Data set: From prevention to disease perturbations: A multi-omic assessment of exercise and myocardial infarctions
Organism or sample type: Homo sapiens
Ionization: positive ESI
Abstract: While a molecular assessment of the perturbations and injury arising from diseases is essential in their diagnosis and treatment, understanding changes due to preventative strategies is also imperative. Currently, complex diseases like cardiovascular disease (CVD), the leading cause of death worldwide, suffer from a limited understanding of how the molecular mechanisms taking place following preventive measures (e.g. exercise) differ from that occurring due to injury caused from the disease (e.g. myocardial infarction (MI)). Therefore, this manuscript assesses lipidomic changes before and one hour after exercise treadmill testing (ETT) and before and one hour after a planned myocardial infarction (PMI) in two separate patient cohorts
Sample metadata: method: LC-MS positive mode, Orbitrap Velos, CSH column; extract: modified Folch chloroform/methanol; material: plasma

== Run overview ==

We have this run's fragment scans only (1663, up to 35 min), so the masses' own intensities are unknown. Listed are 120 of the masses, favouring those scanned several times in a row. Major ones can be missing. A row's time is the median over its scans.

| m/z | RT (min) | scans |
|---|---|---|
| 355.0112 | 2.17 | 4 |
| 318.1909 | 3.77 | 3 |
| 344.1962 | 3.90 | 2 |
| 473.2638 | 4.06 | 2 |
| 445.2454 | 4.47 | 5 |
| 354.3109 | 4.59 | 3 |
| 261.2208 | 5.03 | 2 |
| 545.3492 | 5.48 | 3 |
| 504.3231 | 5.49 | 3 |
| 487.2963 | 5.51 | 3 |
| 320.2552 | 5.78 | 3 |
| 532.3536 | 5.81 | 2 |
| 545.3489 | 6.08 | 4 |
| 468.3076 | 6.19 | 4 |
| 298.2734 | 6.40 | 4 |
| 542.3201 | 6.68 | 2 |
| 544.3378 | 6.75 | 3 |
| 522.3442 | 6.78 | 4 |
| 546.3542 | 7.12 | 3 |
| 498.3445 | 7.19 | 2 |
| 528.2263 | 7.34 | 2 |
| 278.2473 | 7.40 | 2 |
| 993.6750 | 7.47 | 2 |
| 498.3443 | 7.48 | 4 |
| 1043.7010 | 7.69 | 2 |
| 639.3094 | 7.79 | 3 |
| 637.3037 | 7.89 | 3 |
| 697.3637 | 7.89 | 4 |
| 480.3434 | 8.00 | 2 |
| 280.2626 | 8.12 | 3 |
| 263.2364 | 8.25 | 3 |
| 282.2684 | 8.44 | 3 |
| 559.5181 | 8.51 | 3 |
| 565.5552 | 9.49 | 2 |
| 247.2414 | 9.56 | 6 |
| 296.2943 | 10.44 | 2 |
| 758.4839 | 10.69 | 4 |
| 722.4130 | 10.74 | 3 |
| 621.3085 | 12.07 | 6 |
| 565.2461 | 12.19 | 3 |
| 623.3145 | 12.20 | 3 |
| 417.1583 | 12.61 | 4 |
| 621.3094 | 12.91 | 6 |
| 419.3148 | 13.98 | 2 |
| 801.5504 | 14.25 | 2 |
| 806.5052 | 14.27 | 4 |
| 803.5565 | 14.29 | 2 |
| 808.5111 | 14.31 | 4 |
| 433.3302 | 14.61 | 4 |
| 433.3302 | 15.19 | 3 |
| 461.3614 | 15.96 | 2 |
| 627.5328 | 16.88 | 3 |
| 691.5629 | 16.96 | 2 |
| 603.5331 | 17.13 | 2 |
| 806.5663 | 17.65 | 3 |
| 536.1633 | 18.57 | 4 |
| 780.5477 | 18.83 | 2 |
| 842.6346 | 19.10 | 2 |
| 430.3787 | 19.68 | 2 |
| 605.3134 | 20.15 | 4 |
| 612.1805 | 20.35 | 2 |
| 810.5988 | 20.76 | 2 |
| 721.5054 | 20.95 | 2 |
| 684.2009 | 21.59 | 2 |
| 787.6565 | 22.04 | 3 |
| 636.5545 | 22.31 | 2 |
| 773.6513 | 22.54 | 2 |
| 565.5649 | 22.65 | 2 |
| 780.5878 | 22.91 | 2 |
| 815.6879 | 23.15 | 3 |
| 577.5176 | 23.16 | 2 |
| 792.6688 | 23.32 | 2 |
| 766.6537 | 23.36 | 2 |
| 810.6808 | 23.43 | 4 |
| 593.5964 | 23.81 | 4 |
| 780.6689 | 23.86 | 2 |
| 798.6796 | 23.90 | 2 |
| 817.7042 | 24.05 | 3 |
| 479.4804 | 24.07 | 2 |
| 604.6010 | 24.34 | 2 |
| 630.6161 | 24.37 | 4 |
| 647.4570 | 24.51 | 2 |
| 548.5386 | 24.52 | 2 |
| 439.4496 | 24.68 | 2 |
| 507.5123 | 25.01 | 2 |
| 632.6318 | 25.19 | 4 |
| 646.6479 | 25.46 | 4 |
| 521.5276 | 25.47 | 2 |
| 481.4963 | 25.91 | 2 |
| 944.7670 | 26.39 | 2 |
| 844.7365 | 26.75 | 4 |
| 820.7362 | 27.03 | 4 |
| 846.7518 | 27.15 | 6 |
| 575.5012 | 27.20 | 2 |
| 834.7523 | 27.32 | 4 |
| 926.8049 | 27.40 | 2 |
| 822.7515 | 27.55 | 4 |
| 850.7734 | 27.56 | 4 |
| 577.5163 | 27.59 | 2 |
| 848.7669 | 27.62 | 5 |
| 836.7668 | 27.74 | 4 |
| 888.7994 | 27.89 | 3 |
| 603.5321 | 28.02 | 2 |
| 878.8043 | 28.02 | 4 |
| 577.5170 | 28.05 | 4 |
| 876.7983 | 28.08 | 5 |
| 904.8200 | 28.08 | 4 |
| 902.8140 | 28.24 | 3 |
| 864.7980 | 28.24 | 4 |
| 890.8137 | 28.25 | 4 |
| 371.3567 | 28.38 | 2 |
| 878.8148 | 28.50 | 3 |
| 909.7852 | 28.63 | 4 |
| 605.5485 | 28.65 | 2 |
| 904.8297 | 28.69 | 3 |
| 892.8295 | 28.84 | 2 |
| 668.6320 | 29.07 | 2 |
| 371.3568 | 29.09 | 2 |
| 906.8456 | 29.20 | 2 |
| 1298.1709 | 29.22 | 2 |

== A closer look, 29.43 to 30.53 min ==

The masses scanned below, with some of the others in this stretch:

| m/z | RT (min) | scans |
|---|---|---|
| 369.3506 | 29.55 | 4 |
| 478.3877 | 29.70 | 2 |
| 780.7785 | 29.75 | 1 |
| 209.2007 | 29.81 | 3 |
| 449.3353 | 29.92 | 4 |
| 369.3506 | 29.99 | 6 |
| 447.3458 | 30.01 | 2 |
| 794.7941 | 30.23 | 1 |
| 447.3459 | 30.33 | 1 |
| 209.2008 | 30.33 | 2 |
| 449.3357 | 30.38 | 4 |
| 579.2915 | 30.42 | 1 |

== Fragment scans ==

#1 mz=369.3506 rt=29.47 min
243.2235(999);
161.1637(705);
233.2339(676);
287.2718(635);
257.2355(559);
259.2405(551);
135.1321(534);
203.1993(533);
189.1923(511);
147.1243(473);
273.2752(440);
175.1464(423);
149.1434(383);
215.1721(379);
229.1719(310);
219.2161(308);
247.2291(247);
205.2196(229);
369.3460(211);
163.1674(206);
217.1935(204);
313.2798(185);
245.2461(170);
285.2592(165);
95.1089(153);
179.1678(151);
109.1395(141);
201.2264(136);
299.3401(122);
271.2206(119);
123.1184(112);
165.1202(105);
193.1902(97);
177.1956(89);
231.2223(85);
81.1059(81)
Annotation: Ion formula C27H45+; adduct and structure open. This scan alone may not settle the call. Some main peaks are unassigned, so the spectrum may be mixed.

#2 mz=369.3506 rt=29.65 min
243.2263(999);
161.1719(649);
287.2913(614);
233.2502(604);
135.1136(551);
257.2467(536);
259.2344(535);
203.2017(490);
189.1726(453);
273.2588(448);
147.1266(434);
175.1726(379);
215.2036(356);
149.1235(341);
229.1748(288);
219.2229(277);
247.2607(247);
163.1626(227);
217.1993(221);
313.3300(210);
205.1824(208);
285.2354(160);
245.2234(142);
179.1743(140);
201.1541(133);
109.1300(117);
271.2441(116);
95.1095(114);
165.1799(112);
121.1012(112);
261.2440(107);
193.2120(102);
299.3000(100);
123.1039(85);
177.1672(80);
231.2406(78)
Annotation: Best ion formula, uncertain: C27H45+. This scan alone may not settle the call. Some main peaks are unassigned, so the spectrum may be mixed.

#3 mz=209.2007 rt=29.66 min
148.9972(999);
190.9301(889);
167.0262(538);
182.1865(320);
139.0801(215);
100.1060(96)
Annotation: Ion formula C13H25N2+; adduct and structure open. This scan alone may not settle the call. Some main peaks are unassigned, so the spectrum may be mixed.

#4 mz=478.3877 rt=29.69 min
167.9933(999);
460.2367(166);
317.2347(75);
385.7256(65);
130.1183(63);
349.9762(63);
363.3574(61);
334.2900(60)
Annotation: Best ion formula, uncertain: C29H52NO4+. Some main peaks are unassigned, so the spectrum may be mixed.

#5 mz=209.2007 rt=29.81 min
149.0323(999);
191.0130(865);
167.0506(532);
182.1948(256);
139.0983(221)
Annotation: Ion formula C13H25N2+; adduct and structure open. This scan alone may not settle the call. Some main peaks are unassigned, so the spectrum may be mixed.

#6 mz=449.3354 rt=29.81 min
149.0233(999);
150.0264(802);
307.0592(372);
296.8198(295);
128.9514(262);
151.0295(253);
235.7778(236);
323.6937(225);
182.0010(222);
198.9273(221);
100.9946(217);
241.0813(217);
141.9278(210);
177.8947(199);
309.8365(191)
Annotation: Best ion formula, uncertain: C26H45N2O4+. This scan alone may not settle the call.

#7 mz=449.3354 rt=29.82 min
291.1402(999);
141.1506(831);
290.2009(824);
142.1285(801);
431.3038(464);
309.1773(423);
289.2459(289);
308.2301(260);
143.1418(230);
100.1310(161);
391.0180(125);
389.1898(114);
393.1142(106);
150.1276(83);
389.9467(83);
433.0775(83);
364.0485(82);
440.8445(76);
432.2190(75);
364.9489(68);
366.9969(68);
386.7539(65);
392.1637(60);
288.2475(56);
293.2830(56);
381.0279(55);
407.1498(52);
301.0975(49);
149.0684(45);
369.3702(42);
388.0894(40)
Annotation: Best ion formula, uncertain: C26H45N2O4+. This scan alone may not settle the call.

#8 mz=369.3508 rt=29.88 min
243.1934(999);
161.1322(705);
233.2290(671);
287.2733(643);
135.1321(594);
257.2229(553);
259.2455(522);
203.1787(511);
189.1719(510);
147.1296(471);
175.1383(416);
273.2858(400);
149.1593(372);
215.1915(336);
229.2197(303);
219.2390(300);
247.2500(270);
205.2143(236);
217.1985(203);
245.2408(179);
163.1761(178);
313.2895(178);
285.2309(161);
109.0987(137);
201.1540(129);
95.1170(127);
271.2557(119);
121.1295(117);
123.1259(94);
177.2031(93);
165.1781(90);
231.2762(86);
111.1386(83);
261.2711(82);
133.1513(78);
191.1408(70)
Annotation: Best ion formula, uncertain: C27H45+. This scan alone may not settle the call. Some main peaks are unassigned, so the spectrum may be mixed.

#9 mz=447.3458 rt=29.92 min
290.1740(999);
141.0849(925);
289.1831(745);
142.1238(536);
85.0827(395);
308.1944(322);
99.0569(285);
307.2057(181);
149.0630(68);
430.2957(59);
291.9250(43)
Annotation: Best ion formula, uncertain: C28H47O4+. This scan alone may not settle the call. Some main peaks are unassigned, so the spectrum may be mixed.

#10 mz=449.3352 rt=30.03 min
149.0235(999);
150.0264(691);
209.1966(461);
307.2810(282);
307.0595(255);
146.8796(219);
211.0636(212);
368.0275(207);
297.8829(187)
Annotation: Best ion formula, uncertain: C26H45N2O4+. This scan alone may not settle the call.

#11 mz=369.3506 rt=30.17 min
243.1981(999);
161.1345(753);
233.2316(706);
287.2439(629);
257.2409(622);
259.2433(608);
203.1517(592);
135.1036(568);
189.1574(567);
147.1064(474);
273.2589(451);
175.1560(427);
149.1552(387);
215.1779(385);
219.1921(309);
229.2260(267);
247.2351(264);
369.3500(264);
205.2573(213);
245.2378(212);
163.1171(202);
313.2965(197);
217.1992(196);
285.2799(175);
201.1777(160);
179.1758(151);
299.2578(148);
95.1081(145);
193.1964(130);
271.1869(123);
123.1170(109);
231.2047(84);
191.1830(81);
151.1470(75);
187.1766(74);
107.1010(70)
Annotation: Ion formula C27H45+; adduct and structure open. This scan alone may not settle the call. Some main peaks are unassigned, so the spectrum may be mixed.

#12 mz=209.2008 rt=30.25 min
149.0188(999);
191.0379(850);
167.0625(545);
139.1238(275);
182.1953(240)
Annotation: Ion formula C13H25N2+; adduct and structure open. This scan alone may not settle the call. Some main peaks are unassigned, so the spectrum may be mixed.

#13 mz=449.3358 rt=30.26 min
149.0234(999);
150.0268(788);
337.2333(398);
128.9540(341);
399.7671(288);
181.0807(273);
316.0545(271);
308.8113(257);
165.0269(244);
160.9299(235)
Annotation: Best ion formula, uncertain: C26H45N2O4+.

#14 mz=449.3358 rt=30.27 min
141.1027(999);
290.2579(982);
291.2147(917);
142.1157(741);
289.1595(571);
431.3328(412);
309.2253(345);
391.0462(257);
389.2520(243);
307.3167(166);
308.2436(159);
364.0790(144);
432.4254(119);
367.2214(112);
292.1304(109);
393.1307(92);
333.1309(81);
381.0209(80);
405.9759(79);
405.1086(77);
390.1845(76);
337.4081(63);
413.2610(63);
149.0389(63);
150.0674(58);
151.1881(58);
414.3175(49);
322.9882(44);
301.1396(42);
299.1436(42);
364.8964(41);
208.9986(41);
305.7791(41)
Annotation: Best ion formula, uncertain: C26H45N2O4+.

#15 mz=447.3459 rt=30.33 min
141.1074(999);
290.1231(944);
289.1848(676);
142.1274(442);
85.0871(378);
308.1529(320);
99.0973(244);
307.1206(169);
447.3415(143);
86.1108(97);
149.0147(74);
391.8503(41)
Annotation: Best ion formula, uncertain: C28H47O4+. This scan alone may not settle the call. Some main peaks are unassigned, so the spectrum may be mixed.

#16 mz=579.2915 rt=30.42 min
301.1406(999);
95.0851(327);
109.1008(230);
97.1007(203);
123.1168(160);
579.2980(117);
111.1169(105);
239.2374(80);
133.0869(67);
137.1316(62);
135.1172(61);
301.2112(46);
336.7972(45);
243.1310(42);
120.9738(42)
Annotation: Best ion formula, uncertain: C32H44NaO8+. Estimated probability 0.59.
Fragment ions:
  579.2980 C32H44NaO8+ precursor
  301.1406 C16H22NaO4+
  239.2374 C16H31O+
  137.1316 C10H17+
  135.1172 C10H15+
  123.1168 C9H15+
  111.1169 C8H15+
  109.1008 C8H13+
  97.1007 C7H13+
  95.0851 C7H11+

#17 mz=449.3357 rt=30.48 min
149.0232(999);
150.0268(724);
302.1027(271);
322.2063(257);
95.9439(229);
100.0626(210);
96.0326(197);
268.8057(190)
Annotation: Best ion formula, uncertain: C26H45N2O4+. This scan alone may not settle the call.

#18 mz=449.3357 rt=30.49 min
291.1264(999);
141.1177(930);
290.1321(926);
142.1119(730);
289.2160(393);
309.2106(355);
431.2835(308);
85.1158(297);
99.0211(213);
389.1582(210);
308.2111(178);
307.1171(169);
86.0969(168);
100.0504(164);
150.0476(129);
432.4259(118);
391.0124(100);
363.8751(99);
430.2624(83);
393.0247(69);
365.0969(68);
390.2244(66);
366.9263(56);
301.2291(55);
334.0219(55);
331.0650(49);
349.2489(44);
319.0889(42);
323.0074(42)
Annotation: Best ion formula, uncertain: C26H45N2O4+. This scan alone may not settle the call. Some main peaks are unassigned, so the spectrum may be mixed.

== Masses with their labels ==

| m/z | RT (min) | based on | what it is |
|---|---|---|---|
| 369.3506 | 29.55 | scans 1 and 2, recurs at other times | probably C27H45+ (the spectrum may be mixed) (perhaps background, or a peak's tail) |
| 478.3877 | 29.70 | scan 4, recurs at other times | tentatively C29H52NO4+ (the spectrum may be mixed) (perhaps background, or a peak's tail) |
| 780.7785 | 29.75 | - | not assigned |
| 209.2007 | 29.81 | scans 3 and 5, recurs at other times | probably C13H25N2+ (the spectrum may be mixed) (perhaps background, or a peak's tail) |
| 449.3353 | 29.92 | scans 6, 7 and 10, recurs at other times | tentatively C26H45N2O4+ (perhaps background, or a peak's tail) |
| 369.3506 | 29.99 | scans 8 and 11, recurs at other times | tentatively C27H45+ (the spectrum may be mixed) (perhaps background, or a peak's tail) |
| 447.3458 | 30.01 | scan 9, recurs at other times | tentatively C28H47O4+ (the spectrum may be mixed) (perhaps background, or a peak's tail) |
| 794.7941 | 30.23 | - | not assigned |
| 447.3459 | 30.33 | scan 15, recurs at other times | tentatively C28H47O4+ (the spectrum may be mixed) (perhaps background, or a peak's tail) |
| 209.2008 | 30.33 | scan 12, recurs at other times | probably C13H25N2+ (the spectrum may be mixed) (perhaps background, or a peak's tail) |
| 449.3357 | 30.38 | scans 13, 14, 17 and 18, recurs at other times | tentatively C26H45N2O4+ (perhaps background, or a peak's tail) |
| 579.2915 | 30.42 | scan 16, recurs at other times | tentatively C32H44NaO8+ (perhaps background, or a peak's tail) |